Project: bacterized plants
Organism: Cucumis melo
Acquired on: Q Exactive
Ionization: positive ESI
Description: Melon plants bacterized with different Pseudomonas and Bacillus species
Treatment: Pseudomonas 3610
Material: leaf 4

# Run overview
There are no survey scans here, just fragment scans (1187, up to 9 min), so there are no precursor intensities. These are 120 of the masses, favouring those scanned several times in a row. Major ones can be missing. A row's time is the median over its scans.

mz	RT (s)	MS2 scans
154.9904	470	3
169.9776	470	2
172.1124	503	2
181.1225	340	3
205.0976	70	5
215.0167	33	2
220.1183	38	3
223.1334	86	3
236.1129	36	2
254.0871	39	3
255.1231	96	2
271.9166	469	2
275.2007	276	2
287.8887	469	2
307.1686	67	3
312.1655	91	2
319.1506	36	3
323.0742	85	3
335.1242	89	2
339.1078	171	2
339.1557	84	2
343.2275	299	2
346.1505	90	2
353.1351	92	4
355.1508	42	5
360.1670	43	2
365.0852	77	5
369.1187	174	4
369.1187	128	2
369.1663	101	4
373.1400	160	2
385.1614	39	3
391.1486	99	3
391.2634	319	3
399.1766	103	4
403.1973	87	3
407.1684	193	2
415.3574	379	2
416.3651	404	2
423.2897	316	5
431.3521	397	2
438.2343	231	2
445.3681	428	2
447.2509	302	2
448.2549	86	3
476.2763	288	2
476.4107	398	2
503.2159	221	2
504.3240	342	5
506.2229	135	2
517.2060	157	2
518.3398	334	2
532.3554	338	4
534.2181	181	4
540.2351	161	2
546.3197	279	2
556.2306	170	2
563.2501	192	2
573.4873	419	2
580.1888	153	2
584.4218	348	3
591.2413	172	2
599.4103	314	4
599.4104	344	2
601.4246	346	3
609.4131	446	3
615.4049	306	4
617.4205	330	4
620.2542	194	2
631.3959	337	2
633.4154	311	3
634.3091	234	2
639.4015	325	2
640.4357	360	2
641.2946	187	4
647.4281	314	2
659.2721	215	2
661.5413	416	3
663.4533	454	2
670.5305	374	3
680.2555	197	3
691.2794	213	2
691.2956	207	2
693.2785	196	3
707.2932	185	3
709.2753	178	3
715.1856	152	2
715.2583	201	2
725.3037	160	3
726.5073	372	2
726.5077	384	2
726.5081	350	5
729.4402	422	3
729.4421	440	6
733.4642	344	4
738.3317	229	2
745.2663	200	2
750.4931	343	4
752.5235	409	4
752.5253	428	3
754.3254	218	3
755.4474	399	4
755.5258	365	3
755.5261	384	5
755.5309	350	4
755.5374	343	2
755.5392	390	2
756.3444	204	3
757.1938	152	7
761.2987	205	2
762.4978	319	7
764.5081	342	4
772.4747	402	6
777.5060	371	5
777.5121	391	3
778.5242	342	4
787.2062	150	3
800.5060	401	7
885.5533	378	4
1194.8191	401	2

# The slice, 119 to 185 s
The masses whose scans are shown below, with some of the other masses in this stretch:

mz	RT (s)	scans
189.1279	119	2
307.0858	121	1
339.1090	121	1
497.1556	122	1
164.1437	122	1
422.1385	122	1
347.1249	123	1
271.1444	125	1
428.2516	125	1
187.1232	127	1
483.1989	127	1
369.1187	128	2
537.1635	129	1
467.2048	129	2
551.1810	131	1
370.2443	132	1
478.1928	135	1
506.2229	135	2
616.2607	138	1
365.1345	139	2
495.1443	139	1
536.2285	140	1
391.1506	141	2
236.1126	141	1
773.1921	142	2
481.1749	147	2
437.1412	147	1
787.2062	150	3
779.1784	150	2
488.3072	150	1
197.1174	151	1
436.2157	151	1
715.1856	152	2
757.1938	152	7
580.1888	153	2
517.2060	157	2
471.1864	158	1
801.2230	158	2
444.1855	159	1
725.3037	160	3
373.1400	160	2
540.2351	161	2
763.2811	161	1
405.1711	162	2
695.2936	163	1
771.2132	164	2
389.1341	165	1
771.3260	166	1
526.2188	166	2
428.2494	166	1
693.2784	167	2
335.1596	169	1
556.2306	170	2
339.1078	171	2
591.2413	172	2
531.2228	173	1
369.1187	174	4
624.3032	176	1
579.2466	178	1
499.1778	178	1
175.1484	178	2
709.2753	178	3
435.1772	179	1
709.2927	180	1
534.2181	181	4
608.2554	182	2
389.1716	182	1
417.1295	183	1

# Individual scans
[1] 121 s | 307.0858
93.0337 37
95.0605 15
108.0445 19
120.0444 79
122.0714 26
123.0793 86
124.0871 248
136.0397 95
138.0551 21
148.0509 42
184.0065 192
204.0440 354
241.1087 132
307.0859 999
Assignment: [M+H]+ of C13H14N4O3S, probably Cc1cc(C)nc(NS(=O)(=O)c2ccc(NC=O)cc2)n1. Estimated probability 0.73. Likely class: Benzene and substituted derivatives.
Chance of each structure for C13H14N4O3S [M+H]+: Cc1cc(C)nc(NS(=O)(=O)c2ccc(NC=O)cc2)n1, p=0.73 | something else, p=0.27
Assigned peaks: 93.0337: C6H5O+ | 95.0605: C5H7N2+ | 108.0445: C6H6NO+ | 120.0444: C7H6NO+ (piece *c1ccc(NC=O)cc1) | 122.0714: C6H8N3+ (piece *Nc1nc(C)cc(C)n1) | 123.0793: C6H9N3+• | 124.0871: C6H10N3+ (piece *Nc1nc(C)cc(C)n1) | 136.0397: C7H6NO2+ | 138.0551: C7H8NO2+ | 148.0509: C7H6N3O+ | 184.0065: C7H6NO3S+ (piece *S(=O)(=O)c1ccc(NC=O)cc1) | 204.0440: C6H10N3O3S+ | 241.1087: C13H13N4O+ (loss of H2O2S) | 307.0859: C13H15N4O3S+ precursor

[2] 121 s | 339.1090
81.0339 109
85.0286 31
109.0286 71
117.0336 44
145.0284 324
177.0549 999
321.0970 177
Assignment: Tentatively HY-N2723, COc1cc(C=CC(=O)OCC2OC(O)C(O)C(O)C2O)ccc1O or a related isomer (C16H20O9, [M+H-H2O]+). Estimated probability 0.51. Likely class: Cinnamic acids and derivatives.
Chance of each structure for C16H20O9 [M+H-H2O]+: HY-N2723, COc1cc(C=CC(=O)OCC2OC(O)C(O)C(O)C2O)ccc1O, p=0.19 | Feruloyl Hexoside, COc1cc(C=CC(=O)OC2OC(CO)C(O)C(O)C2O)ccc1O, p=0.14 | something else, p=0.67
Assigned peaks: 81.0339: C5H5O+ | 109.0286: C6H5O2+ | 117.0336: C8H5O+ | 145.0284: C9H5O2+ | 177.0549: C10H9O3+ | 321.0970: C16H17O7+ (loss of H2O)

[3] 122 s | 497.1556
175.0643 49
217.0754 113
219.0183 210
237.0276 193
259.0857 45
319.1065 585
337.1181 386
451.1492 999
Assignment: Mass differences fit CH2O2 to 451.1492. Tentative formulas, best first: C25H25N2O9+, score 0.87. If C25H25N2O9+: fragment formulas: 451.1492 C24H23N2O7+, 337.1181 C19H17N2O4+, 259.0857 C17H11N2O+, 217.0754 C15H9N2+. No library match.

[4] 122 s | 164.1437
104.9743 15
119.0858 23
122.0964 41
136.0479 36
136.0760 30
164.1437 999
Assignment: C11H18N+; most likely C11H17N as [M+H]+. No structure assigned.

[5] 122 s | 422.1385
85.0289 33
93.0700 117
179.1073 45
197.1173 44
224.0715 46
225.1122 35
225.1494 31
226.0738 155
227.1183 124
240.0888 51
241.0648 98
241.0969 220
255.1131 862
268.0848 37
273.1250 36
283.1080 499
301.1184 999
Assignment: Composition C19H24N3O6S+; not identified further. Estimated probability 0.96. Likely class: Carboxylic acids and derivatives.
Assigned peaks: 93.0700: C7H9+ | 179.1073: C11H15O2+ | 197.1173: C11H17O3+ | 227.1183: C14H15N2O+ | 241.0969: C14H13N2O2+ | 255.1131: C15H15N2O2+ | 283.1080: C16H15N2O3+ | 301.1184: C16H17N2O4+

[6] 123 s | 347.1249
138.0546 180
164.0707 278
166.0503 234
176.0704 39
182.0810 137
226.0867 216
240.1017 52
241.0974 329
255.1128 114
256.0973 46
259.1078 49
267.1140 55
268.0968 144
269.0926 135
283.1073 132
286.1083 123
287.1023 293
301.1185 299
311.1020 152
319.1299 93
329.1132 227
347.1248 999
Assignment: C17H19N2O6+; most likely C17H18N2O6 as [M+H]+. No structure assigned. Estimated probability 0.80.
Assigned peaks: 138.0546: C7H8NO2+ | 164.0707: C9H10NO2+ | 166.0503: C8H8NO3+ | 176.0704: C10H10NO2+ | 182.0810: C9H12NO3+ | 226.0867: C14H12NO2+ | 240.1017: C15H14NO2+ | 241.0974: C14H13N2O2+ | 255.1128: C15H15N2O2+ (loss of C2H4O4) | 256.0973: C15H14NO3+ (loss of C2H5NO3) | 259.1078: C14H15N2O3+ (loss of C3H4O3) | 267.1140: C16H15N2O2+ (loss of CH4O4) | 268.0968: C16H14NO3+ (loss of CH5NO3) | 269.0926: C15H13N2O3+ (loss of C2H6O3) | 283.1073: C16H15N2O3+ (loss of CH2O2 + H2O) | 286.1083: C16H16NO4+ (loss of CH3NO2) | 287.1023: C15H15N2O4+ (loss of C2H4O2) | 301.1185: C16H17N2O4+ (loss of CH2O2) | 311.1020: C17H15N2O4+ (loss of 2 H2O) | 319.1299: C16H19N2O5+ (loss of CO) | 329.1132: C17H17N2O5+ (loss of H2O) | 347.1248: C17H19N2O6+ precursor

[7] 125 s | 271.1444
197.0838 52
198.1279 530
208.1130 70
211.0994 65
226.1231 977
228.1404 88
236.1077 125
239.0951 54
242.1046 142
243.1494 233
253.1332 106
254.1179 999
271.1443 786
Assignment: C16H19N2O2+; most likely C16H18N2O2 as [M+H]+. No structure assigned. Estimated probability 0.89.
Assigned peaks: 198.1279: C14H16N+ (loss of C2H3NO2) | 208.1130: C15H14N+ (loss of CH5NO2) | 226.1231: C15H16NO+ (loss of CH3NO) | 236.1077: C16H14NO+ (loss of H2O + NH3) | 242.1046: C14H14N2O2+• | 243.1494: C15H19N2O+ (loss of CO) | 253.1332: C16H17N2O+ (loss of H2O) | 254.1179: C16H16NO2+ (loss of NH3) | 271.1443: C16H19N2O2+ precursor

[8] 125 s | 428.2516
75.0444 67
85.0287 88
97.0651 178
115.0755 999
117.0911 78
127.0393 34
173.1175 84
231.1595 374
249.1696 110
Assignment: Small ions: 173.1175 C9H17O3+, 117.0911 C6H13O2+, 115.0755 C6H11O2+, 97.0651 C6H9O+, 85.0287 C4H5O2+, 75.0444 C3H7O2+. Formula: undetermined. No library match.

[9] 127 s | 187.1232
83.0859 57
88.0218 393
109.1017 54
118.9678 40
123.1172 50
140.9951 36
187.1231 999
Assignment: Ion formula probably C12H15N2+.

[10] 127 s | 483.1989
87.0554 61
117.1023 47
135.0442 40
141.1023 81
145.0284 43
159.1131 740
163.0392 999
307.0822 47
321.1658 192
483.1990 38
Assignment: Small ions: 159.1131 C7H15N2O2+, 141.1023 C7H13N2O+, 87.0554 C3H7N2O+. Tentative formulas, best first: C22H31N2O10+, score 0.17. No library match.

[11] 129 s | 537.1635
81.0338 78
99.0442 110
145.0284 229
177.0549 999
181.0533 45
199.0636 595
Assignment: Small ions: 99.0442 C5H7O2+, 81.0338 C5H5O+. Tentative formulas, best first: C24H30N2O10P+, score 0.33. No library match.

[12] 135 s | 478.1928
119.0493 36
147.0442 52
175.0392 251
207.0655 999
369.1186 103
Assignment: Ion C20H32NO12+; neutral C20H28O12, RDBE 7; structure open.
Assigned peaks: 147.0442: C9H7O2+ | 175.0392: C10H7O3+ | 207.0655: C11H11O4+ | 369.1186: C17H21O9+

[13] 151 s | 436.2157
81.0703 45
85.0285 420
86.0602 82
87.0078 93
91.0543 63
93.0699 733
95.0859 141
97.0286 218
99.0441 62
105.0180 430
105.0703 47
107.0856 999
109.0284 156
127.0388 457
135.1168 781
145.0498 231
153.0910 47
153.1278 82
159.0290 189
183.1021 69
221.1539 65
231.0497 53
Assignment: C19H34NO10+; most likely C19H30O10 as [M+NH4]+. No structure assigned. Estimated probability 0.99.
Chance of each structure for C19H30O10 [M+NH4]+: CC(C)C1=CC(OC2OC(COC(=O)CC(=O)O)C(O)C(O)C2O)C(C)(O)CC1, p=0.11 | CC(C)C1=C(OC2OC(COC(=O)CC(=O)O)C(O)C(O)C2O)CC(C)(O)CC1, p=0.04 | something else, p=0.85
Assigned peaks: 81.0703: C6H9+ | 85.0285: C4H5O2+ | 87.0078: C3H3O3+ | 91.0543: C7H7+ | 93.0699: C7H9+ | 95.0859: C7H11+ | 97.0286: C5H5O2+ | 99.0441: C5H7O2+ | 105.0180: C3H5O4+ | 105.0703: C8H9+ | 107.0856: C8H11+ | 109.0284: C6H5O2+ | 127.0388: C6H7O3+ | 135.1168: C10H15+ | 145.0498: C6H9O4+ | 153.0910: C9H13O2+ | 153.1278: C10H17O+ | 159.0290: C6H7O5+ | 183.1021: C10H15O3+ | 221.1539: C14H21O2+ | 231.0497: C9H11O7+

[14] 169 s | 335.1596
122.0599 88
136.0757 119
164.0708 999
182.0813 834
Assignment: Composition C17H23N2O5+; not identified further. Estimated probability 0.97.
Chance of each structure for C17H22N2O5 [M+H]+: CC(=O)c1c(C)[nH]c(C(=O)N2CC3COCCC3(C(=O)O)C2)c1C, p=0.34 | something else, p=0.66
Assigned peaks: 122.0599: C7H8NO+ | 136.0757: C8H10NO+ | 164.0708: C9H10NO2+ | 182.0813: C9H12NO3+

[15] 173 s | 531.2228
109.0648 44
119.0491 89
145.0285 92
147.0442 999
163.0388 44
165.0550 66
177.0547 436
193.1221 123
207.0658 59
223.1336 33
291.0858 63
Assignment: Ion formula probably C28H35O10+. Estimated probability 0.66.
Assigned peaks: 109.0648: C7H9O+ | 119.0491: C8H7O+ | 145.0285: C9H5O2+ | 147.0442: C9H7O2+ | 163.0388: C9H7O3+ | 165.0550: C9H9O3+ | 177.0547: C10H9O3+ | 193.1221: C12H17O2+ | 207.0658: C11H11O4+ | 291.0858: C15H15O6+

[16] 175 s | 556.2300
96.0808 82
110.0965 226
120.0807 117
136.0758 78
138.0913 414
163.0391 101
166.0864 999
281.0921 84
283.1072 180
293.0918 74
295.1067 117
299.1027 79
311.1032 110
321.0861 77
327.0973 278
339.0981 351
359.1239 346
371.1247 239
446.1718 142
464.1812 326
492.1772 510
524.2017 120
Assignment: C28H34N3O9+; most likely C28H33N3O9 as [M+H]+. No structure assigned. Estimated probability 0.96. Likely class: Tetrapyrroles and derivatives.
Assigned peaks: 96.0808: C6H10N+ | 110.0965: C7H12N+ | 120.0807: C8H10N+ | 136.0758: C8H10NO+ | 138.0913: C8H12NO+ | 163.0391: C9H7O3+ | 166.0864: C9H12NO2+ | 281.0921: C16H13N2O3+ | 283.1072: C16H15N2O3+ | 293.0918: C17H13N2O3+ | 299.1027: C16H15N2O4+ | 311.1032: C17H15N2O4+ | 321.0861: C18H13N2O4+ | 327.0973: C17H15N2O5+ | 339.0981: C18H15N2O5+ | 359.1239: C18H19N2O6+ | 371.1247: C19H19N2O6+ | 446.1718: C25H24N3O5+ | 464.1812: C25H26N3O6+ (loss of C3H8O3) | 492.1772: C26H26N3O7+ | 524.2017: C27H30N3O8+ (loss of CH4O)

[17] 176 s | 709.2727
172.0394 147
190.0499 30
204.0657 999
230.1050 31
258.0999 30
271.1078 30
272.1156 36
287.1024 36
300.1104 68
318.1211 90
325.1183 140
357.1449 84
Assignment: Ion formula probably C35H41N4O12+. Estimated probability 0.58.
Chance of each structure for C35H40N4O12 [M+H]+: COC(=O)C1C(=O)c2c([nH]c(Cc3[nH]c(C=O)c(C)c3CCO)c2C)C1c1[nH]c(CC2NC(=O)C(C(O)CO)=C2C(=O)O)c(C)c1CCC(=O)O (in silico), p=0.12 | something else, p=0.88
Assigned peaks: 172.0394: C10H6NO2+ | 204.0657: C11H10NO3+ | 325.1183: C18H17N2O4+ | 357.1449: C19H21N2O5+

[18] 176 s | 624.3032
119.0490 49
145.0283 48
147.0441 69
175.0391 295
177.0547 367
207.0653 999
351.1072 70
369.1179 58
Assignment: Tentative formulas, best first: C31H46NO12+, score 0.62. If right, neutral C31H42O12, [M+NH4]+. If C31H46NO12+: fragment formulas: 369.1179 C17H21O9+, 351.1072 C17H19O8+, 207.0653 C11H11O4+, 177.0547 C10H9O3+, 175.0391 C10H7O3+, 147.0441 C9H7O2+, 145.0283 C9H5O2+, 119.0490 C8H7O+. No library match.

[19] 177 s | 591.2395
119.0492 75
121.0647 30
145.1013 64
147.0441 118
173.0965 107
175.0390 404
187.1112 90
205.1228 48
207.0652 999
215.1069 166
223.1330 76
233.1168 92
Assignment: Small ions: 145.1013 C11H13+. Tentative formulas, best first: C37H35O7+, score 0.36. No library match.

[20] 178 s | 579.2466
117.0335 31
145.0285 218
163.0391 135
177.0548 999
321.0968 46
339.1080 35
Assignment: Ion formula probably C29H39O12+. Estimated probability 0.50.
Assigned peaks: 145.0285: C9H5O2+ | 163.0391: C9H7O3+ | 177.0548: C10H9O3+ | 321.0968: C16H17O7+

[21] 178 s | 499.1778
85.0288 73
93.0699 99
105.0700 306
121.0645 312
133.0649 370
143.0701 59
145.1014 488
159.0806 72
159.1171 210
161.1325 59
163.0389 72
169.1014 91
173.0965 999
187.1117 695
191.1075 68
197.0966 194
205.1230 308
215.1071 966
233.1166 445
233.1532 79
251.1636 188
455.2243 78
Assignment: Small ions: 169.1014 C13H13+, 161.1325 C12H17+, 159.1171 C12H15+, 145.1014 C11H13+, 143.0701 C7H11O3+, 105.0700 C8H9+, 93.0699 C7H9+, 85.0288 C4H5O2+. Tentative formulas, best first: C30H27O7+, score 0.08. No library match.

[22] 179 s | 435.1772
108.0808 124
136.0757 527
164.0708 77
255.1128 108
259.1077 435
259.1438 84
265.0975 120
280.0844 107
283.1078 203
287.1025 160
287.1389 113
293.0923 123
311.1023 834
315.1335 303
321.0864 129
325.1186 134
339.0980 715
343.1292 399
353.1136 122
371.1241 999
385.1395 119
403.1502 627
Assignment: C21H27N2O8+; most likely C21H26N2O8 as [M+H]+. No structure assigned. Estimated probability 0.81.
Assigned peaks: 108.0808: C7H10N+ | 136.0757: C8H10NO+ | 164.0708: C9H10NO2+ | 255.1128: C15H15N2O2+ | 259.1077: C14H15N2O3+ | 259.1438: C15H19N2O2+ | 283.1078: C16H15N2O3+ | 287.1025: C15H15N2O4+ | 287.1389: C16H19N2O3+ | 315.1335: C17H19N2O4+ | 321.0864: C18H13N2O4+ | 325.1186: C18H17N2O4+ | 339.0980: C18H15N2O5+ | 343.1292: C18H19N2O5+ (loss of C3H8O3) | 353.1136: C19H17N2O5+ | 371.1241: C19H19N2O6+ | 385.1395: C20H21N2O6+ | 403.1502: C20H23N2O7+ (loss of CH4O)

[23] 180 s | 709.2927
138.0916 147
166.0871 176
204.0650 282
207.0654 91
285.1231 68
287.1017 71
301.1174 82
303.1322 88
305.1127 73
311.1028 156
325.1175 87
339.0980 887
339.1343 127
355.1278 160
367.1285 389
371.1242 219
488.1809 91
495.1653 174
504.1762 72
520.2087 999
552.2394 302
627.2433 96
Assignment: Small ions: 166.0871 C9H12NO2+, 138.0916 C8H12NO+. Formula: undetermined. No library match.

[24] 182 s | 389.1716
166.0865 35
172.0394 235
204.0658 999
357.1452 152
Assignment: C20H25N2O6+; most likely C20H24N2O6 as [M+H]+. No structure assigned. Estimated probability 0.74.
Assigned peaks: 172.0394: C10H6NO2+ | 204.0658: C11H10NO3+ | 357.1452: C19H21N2O5+ (loss of CH4O)

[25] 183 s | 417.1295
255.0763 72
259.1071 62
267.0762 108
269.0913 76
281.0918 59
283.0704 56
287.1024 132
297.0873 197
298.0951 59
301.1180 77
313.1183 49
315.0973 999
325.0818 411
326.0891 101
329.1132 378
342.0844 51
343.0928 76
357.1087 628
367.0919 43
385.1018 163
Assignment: C20H21N2O8+; most likely C20H20N2O8 as [M+H]+. No structure assigned. Estimated probability 0.94.
Assigned peaks: 255.0763: C14H11N2O3+ | 259.1071: C14H15N2O3+ | 267.0762: C15H11N2O3+ | 269.0913: C15H13N2O3+ | 281.0918: C16H13N2O3+ | 283.0704: C15H11N2O4+ | 287.1024: C15H15N2O4+ | 297.0873: C16H13N2O4+ | 301.1180: C16H17N2O4+ | 313.1183: C17H17N2O4+ | 315.0973: C16H15N2O5+ | 325.0818: C17H13N2O5+ (loss of C3H8O3) | 326.0891: C17H14N2O5+• | 329.1132: C17H17N2O5+ (loss of C3H4O3) | 343.0928: C17H15N2O6+ (loss of C3H6O2) | 357.1087: C18H17N2O6+ (loss of C2H4O2) | 367.0919: C19H15N2O6+ | 385.1018: C19H17N2O7+ (loss of CH4O)

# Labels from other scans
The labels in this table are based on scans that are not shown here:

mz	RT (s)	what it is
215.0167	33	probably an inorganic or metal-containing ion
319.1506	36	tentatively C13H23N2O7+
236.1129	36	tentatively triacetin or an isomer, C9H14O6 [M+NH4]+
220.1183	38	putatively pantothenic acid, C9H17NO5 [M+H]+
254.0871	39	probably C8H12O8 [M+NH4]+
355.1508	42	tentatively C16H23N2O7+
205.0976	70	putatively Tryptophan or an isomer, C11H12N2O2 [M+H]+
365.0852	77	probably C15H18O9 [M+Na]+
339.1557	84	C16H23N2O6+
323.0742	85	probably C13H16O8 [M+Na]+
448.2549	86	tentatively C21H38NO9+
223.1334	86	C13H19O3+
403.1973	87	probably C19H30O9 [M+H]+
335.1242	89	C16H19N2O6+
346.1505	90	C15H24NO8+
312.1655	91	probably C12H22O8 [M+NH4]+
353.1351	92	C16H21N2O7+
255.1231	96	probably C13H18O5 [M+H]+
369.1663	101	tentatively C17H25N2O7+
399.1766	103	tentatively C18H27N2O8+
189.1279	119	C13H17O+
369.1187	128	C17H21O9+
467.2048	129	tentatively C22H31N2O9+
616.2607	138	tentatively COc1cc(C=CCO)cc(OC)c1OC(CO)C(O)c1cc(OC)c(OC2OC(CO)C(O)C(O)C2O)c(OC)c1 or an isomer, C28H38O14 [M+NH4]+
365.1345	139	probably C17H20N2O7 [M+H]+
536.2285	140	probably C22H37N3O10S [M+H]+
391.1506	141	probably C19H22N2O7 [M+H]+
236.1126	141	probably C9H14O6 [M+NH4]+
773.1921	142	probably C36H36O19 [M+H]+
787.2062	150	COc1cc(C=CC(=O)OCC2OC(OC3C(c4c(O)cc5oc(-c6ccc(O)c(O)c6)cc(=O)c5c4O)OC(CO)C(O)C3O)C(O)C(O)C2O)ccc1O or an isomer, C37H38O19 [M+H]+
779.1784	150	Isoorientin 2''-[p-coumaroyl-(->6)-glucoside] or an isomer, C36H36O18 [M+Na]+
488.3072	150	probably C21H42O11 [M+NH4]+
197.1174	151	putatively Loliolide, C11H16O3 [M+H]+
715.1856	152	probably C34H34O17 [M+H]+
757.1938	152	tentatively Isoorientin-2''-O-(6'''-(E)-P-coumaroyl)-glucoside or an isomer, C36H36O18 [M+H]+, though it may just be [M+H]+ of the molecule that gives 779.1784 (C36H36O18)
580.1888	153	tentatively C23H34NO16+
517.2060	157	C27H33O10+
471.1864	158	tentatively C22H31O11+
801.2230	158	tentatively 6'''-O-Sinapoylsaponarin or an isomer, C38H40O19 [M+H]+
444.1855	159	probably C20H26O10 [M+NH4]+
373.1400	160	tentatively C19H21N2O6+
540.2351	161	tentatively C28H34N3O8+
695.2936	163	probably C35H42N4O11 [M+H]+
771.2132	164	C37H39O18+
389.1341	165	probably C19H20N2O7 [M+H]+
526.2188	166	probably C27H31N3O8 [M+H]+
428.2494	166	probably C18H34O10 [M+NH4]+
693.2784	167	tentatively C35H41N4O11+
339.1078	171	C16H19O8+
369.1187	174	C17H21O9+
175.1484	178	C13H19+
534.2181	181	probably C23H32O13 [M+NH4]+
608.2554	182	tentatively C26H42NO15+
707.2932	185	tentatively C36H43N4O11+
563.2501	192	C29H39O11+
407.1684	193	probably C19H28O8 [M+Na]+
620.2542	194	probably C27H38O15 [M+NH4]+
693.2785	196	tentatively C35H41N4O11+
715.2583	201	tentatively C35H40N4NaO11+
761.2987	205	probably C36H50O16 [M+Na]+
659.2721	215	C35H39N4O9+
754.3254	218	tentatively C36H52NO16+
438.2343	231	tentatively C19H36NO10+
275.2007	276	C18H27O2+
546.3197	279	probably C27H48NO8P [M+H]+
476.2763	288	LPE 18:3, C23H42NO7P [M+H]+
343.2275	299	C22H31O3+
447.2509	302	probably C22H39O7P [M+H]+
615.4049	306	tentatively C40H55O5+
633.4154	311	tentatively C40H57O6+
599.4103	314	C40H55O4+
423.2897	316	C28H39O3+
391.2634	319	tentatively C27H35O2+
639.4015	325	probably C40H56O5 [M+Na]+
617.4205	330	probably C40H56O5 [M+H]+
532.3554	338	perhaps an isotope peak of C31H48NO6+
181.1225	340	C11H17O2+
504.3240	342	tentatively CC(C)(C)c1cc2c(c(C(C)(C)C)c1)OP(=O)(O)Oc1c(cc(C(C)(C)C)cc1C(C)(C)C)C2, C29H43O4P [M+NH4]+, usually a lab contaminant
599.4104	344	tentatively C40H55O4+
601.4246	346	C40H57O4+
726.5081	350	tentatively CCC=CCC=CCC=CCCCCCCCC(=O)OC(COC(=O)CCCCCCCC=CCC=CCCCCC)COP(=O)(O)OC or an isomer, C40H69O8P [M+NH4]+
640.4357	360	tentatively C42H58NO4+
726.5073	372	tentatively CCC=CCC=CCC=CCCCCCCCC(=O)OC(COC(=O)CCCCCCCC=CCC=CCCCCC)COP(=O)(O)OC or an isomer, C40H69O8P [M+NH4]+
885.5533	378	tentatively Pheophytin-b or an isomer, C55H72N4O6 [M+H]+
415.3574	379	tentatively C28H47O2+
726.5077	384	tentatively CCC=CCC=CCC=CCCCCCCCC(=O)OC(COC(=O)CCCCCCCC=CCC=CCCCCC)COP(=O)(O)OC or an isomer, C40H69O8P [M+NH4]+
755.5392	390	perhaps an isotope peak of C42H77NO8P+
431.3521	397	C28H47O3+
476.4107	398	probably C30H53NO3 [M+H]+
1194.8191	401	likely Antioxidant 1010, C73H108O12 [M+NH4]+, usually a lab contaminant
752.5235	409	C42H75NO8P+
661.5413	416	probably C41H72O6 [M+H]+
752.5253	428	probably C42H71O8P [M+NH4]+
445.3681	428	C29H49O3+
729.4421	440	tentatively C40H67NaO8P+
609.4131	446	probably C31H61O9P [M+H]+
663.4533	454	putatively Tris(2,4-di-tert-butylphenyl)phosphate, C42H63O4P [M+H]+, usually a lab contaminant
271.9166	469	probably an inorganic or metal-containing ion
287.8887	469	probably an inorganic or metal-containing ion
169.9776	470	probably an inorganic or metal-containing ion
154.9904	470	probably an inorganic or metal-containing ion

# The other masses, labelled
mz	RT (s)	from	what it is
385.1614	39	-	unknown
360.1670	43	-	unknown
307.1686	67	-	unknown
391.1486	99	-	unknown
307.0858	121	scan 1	likely Cc1cc(C)nc(NS(=O)(=O)c2ccc(NC=O)cc2)n1, C13H14N4O3S [M+H]+
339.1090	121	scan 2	tentatively HY-N2723 or an isomer, C16H20O9 [M+H-H2O]+
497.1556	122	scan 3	unknown
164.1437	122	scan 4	probably C11H17N [M+H]+
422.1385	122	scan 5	C19H24N3O6S+
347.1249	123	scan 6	probably C17H18N2O6 [M+H]+
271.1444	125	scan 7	probably C16H18N2O2 [M+H]+
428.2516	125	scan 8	unknown
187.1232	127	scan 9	tentatively C12H15N2+
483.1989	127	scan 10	unknown
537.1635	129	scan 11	unknown
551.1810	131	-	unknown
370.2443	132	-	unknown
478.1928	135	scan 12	C20H32NO12+
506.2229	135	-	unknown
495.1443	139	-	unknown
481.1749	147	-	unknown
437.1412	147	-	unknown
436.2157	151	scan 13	probably C19H30O10 [M+NH4]+
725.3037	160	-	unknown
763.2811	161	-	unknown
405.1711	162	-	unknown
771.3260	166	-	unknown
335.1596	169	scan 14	C17H23N2O5+
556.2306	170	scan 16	probably C28H33N3O9 [M+H]+
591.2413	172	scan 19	unknown
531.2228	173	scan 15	tentatively C28H35O10+
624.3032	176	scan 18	unknown
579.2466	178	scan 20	tentatively C29H39O12+
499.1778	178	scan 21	unknown
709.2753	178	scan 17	tentatively C35H41N4O12+
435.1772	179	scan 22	probably C21H26N2O8 [M+H]+
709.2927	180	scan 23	unknown
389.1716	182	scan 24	probably C20H24N2O6 [M+H]+
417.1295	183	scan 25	probably C20H20N2O8 [M+H]+
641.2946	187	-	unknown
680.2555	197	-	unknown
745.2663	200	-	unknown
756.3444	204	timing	probably [M+NH4]+ of the molecule that gives 761.2987 (C36H50O16)
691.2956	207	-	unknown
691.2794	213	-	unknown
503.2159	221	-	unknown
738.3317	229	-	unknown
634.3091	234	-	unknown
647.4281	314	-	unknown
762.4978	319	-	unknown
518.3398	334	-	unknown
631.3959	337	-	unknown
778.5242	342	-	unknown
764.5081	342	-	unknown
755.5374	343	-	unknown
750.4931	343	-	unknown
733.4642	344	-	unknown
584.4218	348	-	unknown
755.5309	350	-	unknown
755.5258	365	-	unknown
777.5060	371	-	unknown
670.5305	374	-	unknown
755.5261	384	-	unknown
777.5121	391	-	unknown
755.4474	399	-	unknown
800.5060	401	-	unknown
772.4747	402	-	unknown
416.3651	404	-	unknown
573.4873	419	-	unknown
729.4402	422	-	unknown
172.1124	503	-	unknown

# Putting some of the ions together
- At 205 s, 2 masses probably come from one molecule, C36H50O16: 761.2987 [M+Na]+ and 756.3444 [M+NH4]+.